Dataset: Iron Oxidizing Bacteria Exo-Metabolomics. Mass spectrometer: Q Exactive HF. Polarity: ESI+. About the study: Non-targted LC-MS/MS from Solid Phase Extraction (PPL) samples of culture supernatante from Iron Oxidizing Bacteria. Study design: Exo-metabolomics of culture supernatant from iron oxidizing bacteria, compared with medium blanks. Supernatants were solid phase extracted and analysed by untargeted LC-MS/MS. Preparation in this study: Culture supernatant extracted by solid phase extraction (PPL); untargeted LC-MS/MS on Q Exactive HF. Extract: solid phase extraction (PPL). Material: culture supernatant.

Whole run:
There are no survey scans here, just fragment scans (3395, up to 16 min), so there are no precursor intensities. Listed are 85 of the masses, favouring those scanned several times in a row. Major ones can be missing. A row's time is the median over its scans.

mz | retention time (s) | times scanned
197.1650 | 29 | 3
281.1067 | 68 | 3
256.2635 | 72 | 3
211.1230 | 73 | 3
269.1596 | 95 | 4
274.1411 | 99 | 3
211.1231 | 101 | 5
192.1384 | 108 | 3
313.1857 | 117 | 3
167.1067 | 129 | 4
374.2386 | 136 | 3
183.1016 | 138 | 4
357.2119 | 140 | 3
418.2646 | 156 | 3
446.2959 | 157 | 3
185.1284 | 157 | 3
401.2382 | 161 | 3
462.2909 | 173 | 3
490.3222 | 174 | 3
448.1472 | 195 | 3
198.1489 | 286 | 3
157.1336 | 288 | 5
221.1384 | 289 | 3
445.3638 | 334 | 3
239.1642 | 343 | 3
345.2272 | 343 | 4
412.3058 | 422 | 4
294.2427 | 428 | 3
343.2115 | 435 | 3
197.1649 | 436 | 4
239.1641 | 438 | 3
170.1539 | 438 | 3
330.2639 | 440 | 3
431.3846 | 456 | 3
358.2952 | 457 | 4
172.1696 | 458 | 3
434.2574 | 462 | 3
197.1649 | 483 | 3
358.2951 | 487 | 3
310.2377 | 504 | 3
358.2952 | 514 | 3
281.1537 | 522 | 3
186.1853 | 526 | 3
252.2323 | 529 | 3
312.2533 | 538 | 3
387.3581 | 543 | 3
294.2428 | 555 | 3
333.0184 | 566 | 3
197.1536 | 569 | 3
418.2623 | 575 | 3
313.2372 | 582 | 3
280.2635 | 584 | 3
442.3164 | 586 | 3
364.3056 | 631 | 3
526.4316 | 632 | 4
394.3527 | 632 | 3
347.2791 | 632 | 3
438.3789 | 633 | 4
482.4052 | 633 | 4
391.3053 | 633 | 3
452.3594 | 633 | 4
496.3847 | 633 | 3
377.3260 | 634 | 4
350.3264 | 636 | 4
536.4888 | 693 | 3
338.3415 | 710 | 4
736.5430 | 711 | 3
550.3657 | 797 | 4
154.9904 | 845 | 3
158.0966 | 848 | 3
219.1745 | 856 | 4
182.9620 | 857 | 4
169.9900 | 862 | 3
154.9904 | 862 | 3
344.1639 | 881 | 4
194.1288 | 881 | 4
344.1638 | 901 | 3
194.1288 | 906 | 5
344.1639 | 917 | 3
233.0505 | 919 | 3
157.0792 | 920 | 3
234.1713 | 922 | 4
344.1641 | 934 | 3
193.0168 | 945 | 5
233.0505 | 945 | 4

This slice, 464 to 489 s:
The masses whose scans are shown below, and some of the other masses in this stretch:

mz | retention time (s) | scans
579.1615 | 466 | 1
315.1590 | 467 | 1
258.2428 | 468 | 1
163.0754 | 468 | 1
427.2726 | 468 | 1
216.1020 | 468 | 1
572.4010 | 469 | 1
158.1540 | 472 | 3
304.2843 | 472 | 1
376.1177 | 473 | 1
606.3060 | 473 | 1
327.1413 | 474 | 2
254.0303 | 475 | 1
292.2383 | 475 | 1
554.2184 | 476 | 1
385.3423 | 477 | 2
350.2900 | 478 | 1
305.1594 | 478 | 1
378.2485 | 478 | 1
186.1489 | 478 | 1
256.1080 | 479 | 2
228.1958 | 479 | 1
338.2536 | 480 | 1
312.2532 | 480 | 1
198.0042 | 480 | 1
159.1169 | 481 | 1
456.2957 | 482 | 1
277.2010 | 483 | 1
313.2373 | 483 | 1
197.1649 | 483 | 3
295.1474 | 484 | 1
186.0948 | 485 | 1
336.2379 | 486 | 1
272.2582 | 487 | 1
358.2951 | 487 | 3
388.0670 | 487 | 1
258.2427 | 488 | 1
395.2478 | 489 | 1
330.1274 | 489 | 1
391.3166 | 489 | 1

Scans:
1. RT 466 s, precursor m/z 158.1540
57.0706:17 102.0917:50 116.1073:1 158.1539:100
Likely formula C9H19NO ([M+H]+, ion C9H20NO+). (p = 0.98)

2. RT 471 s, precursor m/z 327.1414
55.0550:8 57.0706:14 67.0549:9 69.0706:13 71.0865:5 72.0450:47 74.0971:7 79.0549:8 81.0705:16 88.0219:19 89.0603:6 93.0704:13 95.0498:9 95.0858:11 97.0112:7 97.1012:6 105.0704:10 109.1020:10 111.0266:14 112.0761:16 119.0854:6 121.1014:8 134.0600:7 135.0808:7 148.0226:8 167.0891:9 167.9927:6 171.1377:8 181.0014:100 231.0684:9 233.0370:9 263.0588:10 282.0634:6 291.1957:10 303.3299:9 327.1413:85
Ion formula C14H24NaO7+; adduct and structure open. This ion alone may not settle the call. Some main peaks are unassigned, so the spectrum may be mixed.

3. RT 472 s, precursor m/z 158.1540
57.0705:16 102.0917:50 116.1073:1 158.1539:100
Likely formula C9H19NO ([M+H]+, ion C9H20NO+). (p = 0.98)

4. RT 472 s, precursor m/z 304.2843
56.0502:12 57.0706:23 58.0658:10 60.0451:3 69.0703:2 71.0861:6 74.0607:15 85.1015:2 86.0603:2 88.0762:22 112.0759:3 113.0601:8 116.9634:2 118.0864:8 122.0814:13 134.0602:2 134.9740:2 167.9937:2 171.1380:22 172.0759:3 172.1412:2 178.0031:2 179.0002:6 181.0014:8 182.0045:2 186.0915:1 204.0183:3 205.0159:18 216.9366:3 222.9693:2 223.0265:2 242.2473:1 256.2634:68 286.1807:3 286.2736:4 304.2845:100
Tentatively N,N-bis(2-hydroxyethyl)tridecan-1-amine oxide, CCCCCCCCCCCCC[N+]([O-])(CCO)CCO or a related isomer (C17H37NO3, [M+H]+). (p = 0.52)

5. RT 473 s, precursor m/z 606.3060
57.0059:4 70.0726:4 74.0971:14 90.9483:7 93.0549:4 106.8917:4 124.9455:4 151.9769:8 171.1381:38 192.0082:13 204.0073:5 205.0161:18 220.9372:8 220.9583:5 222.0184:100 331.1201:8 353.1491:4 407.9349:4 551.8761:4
Low-mass fragments fit 171.1381 C10H19O2+, 74.0971 C4H12N+.

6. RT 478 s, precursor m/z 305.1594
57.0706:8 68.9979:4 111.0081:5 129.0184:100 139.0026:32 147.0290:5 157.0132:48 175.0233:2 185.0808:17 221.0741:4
Tentatively 5-butoxy-3-butoxycarbonyl-3-hydroxy-5-oxopentanoic acid, CCCCOC(=O)CC(O)(CC(=O)O)C(=O)OCCCC or a related isomer (C14H24O7, [M+H]+). (p = 0.52).
Candidates for C14H24O7 [M+H]+, with the chance of each: 0.36 5-butoxy-3-butoxycarbonyl-3-hydroxy-5-oxopentanoic acid, CCCCOC(=O)CC(O)(CC(=O)O)C(=O)OCCCC | 0.22 1,3-Dibutyl citrate, CCCCOC(=O)CC(O)(CC(=O)OCCCC)C(=O)O | 0.03 CCCCOC(=O)CC(O)(CC(=O)OCC)C(=O)OCC | 0.39 other

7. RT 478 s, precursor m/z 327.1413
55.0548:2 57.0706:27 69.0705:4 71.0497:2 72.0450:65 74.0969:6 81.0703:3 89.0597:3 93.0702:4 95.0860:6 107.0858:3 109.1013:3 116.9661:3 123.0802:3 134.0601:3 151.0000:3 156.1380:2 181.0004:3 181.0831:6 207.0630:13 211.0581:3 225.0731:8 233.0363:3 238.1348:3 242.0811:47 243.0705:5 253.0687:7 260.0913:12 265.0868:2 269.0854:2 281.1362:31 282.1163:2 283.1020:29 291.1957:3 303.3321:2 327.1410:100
Comes out with scan 6, and together they fit one molecule, C14H24O7, as [M+H]+ there and [M+Na]+ here. The ion is then C14H24NaO7+.

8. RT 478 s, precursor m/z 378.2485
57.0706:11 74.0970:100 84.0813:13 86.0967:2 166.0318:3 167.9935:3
Candidate ion formulas, none certain: C18H36NO7+ 0.84. Low-mass fragments fit 84.0813 C5H10N+, 74.0970 C4H12N+.

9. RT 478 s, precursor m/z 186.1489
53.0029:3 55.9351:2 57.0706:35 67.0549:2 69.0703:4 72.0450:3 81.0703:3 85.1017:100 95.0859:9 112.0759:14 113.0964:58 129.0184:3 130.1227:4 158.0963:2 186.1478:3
Likely formula C10H19NO2 ([M+H]+, ion C10H20NO2+). (p = 0.90)

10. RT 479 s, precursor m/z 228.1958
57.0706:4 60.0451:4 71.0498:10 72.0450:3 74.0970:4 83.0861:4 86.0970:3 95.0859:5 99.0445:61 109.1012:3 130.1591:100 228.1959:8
Likely formula C13H25NO2 ([M+H]+, ion C13H26NO2+). (p = 0.88).
Candidates for C13H25NO2 [M+H]+, with the chance of each: 0.35 N-octyl-4-oxopentanamide, CCCCCCCCNC(=O)CCC(C)=O | 0.65 other

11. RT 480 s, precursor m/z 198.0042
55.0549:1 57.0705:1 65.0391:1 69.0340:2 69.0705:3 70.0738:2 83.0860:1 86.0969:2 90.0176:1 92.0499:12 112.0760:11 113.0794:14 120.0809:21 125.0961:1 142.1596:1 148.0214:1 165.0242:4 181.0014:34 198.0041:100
Unassigned.

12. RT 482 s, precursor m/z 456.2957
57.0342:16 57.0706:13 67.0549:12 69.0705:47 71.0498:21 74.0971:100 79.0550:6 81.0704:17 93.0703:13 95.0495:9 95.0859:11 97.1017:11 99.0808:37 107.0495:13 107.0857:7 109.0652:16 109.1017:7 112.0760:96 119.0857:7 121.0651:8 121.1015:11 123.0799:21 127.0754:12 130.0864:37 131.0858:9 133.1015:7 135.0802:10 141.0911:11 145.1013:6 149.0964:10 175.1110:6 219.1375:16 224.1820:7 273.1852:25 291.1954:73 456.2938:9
Tentative composition C24H42NO7+. (p = 0.72)

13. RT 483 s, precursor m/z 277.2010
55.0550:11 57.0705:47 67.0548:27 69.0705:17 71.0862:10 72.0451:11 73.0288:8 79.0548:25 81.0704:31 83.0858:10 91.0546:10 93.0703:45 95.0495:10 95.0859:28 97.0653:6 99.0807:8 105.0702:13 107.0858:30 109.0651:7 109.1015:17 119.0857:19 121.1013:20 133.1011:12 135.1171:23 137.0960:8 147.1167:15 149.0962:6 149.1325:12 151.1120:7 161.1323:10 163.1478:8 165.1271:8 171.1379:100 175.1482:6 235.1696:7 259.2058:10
Tentative composition C14H29O5+. (p = 0.85)

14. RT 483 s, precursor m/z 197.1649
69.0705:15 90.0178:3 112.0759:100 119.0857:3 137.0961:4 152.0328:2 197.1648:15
Ion formula C11H21N2O+; adduct and structure open. (p = 0.99)

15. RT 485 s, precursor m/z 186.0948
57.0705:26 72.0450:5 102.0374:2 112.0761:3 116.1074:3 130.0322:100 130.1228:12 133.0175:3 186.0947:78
Ion formula C9H16NOS+; adduct and structure open. (p = 0.97)

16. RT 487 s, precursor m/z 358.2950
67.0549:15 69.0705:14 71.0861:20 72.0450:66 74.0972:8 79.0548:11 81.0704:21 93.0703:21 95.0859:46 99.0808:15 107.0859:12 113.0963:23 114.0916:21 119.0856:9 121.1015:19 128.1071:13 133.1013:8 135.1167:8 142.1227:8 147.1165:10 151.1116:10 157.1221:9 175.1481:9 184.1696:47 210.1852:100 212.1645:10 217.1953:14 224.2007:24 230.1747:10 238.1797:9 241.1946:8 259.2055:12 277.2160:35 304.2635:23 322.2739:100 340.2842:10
Ion formula C20H40NO4+; adduct and structure open. (p = 0.92)

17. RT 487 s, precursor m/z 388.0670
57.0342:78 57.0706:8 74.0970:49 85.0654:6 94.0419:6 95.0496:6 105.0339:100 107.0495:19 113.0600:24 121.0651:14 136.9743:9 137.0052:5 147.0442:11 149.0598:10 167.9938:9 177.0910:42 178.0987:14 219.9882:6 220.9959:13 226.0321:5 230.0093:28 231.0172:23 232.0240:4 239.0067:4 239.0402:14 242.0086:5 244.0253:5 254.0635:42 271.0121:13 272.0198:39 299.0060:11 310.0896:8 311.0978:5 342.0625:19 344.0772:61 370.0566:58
Mass differences fit H2O to 370.0566, CO2 to 344.0772, CH2O2 to 342.0625. Low-mass fragments fit 121.0651 C8H9O+, 113.0600 C6H9O2+, 107.0495 C7H7O+, 95.0496 C6H7O+, 74.0970 C4H12N+.

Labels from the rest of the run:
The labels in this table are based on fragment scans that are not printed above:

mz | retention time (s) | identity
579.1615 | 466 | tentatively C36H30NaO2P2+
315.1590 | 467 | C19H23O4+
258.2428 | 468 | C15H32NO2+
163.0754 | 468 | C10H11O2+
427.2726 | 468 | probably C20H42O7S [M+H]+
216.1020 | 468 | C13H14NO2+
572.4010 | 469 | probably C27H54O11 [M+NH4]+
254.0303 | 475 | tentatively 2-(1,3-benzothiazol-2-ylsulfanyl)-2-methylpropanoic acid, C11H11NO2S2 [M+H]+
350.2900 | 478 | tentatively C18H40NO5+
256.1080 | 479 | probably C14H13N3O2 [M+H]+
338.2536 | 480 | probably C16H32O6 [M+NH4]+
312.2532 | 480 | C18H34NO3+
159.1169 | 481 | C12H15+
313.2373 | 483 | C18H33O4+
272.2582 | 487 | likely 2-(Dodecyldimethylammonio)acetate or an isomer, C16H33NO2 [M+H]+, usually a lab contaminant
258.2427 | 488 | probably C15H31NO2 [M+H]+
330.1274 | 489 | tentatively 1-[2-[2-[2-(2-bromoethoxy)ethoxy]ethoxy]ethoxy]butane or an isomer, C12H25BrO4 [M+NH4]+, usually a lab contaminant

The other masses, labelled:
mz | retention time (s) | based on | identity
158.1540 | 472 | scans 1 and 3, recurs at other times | probably C9H19NO [M+H]+ (perhaps background, or a peak's tail)
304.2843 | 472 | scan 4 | tentatively N,N-bis(2-hydroxyethyl)tridecan-1-amine oxide or an isomer, C17H37NO3 [M+H]+, usually a lab contaminant
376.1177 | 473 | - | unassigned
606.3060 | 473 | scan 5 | unassigned
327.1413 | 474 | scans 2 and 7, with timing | probably [M+Na]+ of the molecule that gives 305.1594 (C14H24O7)
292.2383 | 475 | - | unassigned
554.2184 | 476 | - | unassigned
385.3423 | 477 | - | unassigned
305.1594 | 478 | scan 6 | tentatively 5-butoxy-3-butoxycarbonyl-3-hydroxy-5-oxopentanoic acid or an isomer, C14H24O7 [M+H]+
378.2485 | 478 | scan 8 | unassigned
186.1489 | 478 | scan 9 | probably C10H19NO2 [M+H]+
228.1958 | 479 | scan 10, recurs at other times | probably C13H25NO2 [M+H]+ (perhaps background, or a peak's tail)
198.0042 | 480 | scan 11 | unassigned
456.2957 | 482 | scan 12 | tentatively C24H42NO7+
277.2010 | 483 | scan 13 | tentatively C14H29O5+
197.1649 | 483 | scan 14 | C11H21N2O+
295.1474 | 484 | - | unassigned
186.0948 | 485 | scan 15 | C9H16NOS+
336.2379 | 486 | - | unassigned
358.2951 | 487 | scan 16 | C20H40NO4+
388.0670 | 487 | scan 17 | unassigned
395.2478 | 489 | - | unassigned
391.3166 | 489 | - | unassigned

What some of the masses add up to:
- At 478 s, 2 masses probably come from one molecule, tentatively 5-butoxy-3-butoxycarbonyl-3-hydroxy-5-oxopentanoic acid or an isomer (C14H24O7): 305.1594 [M+H]+ and 327.1413 [M+Na]+.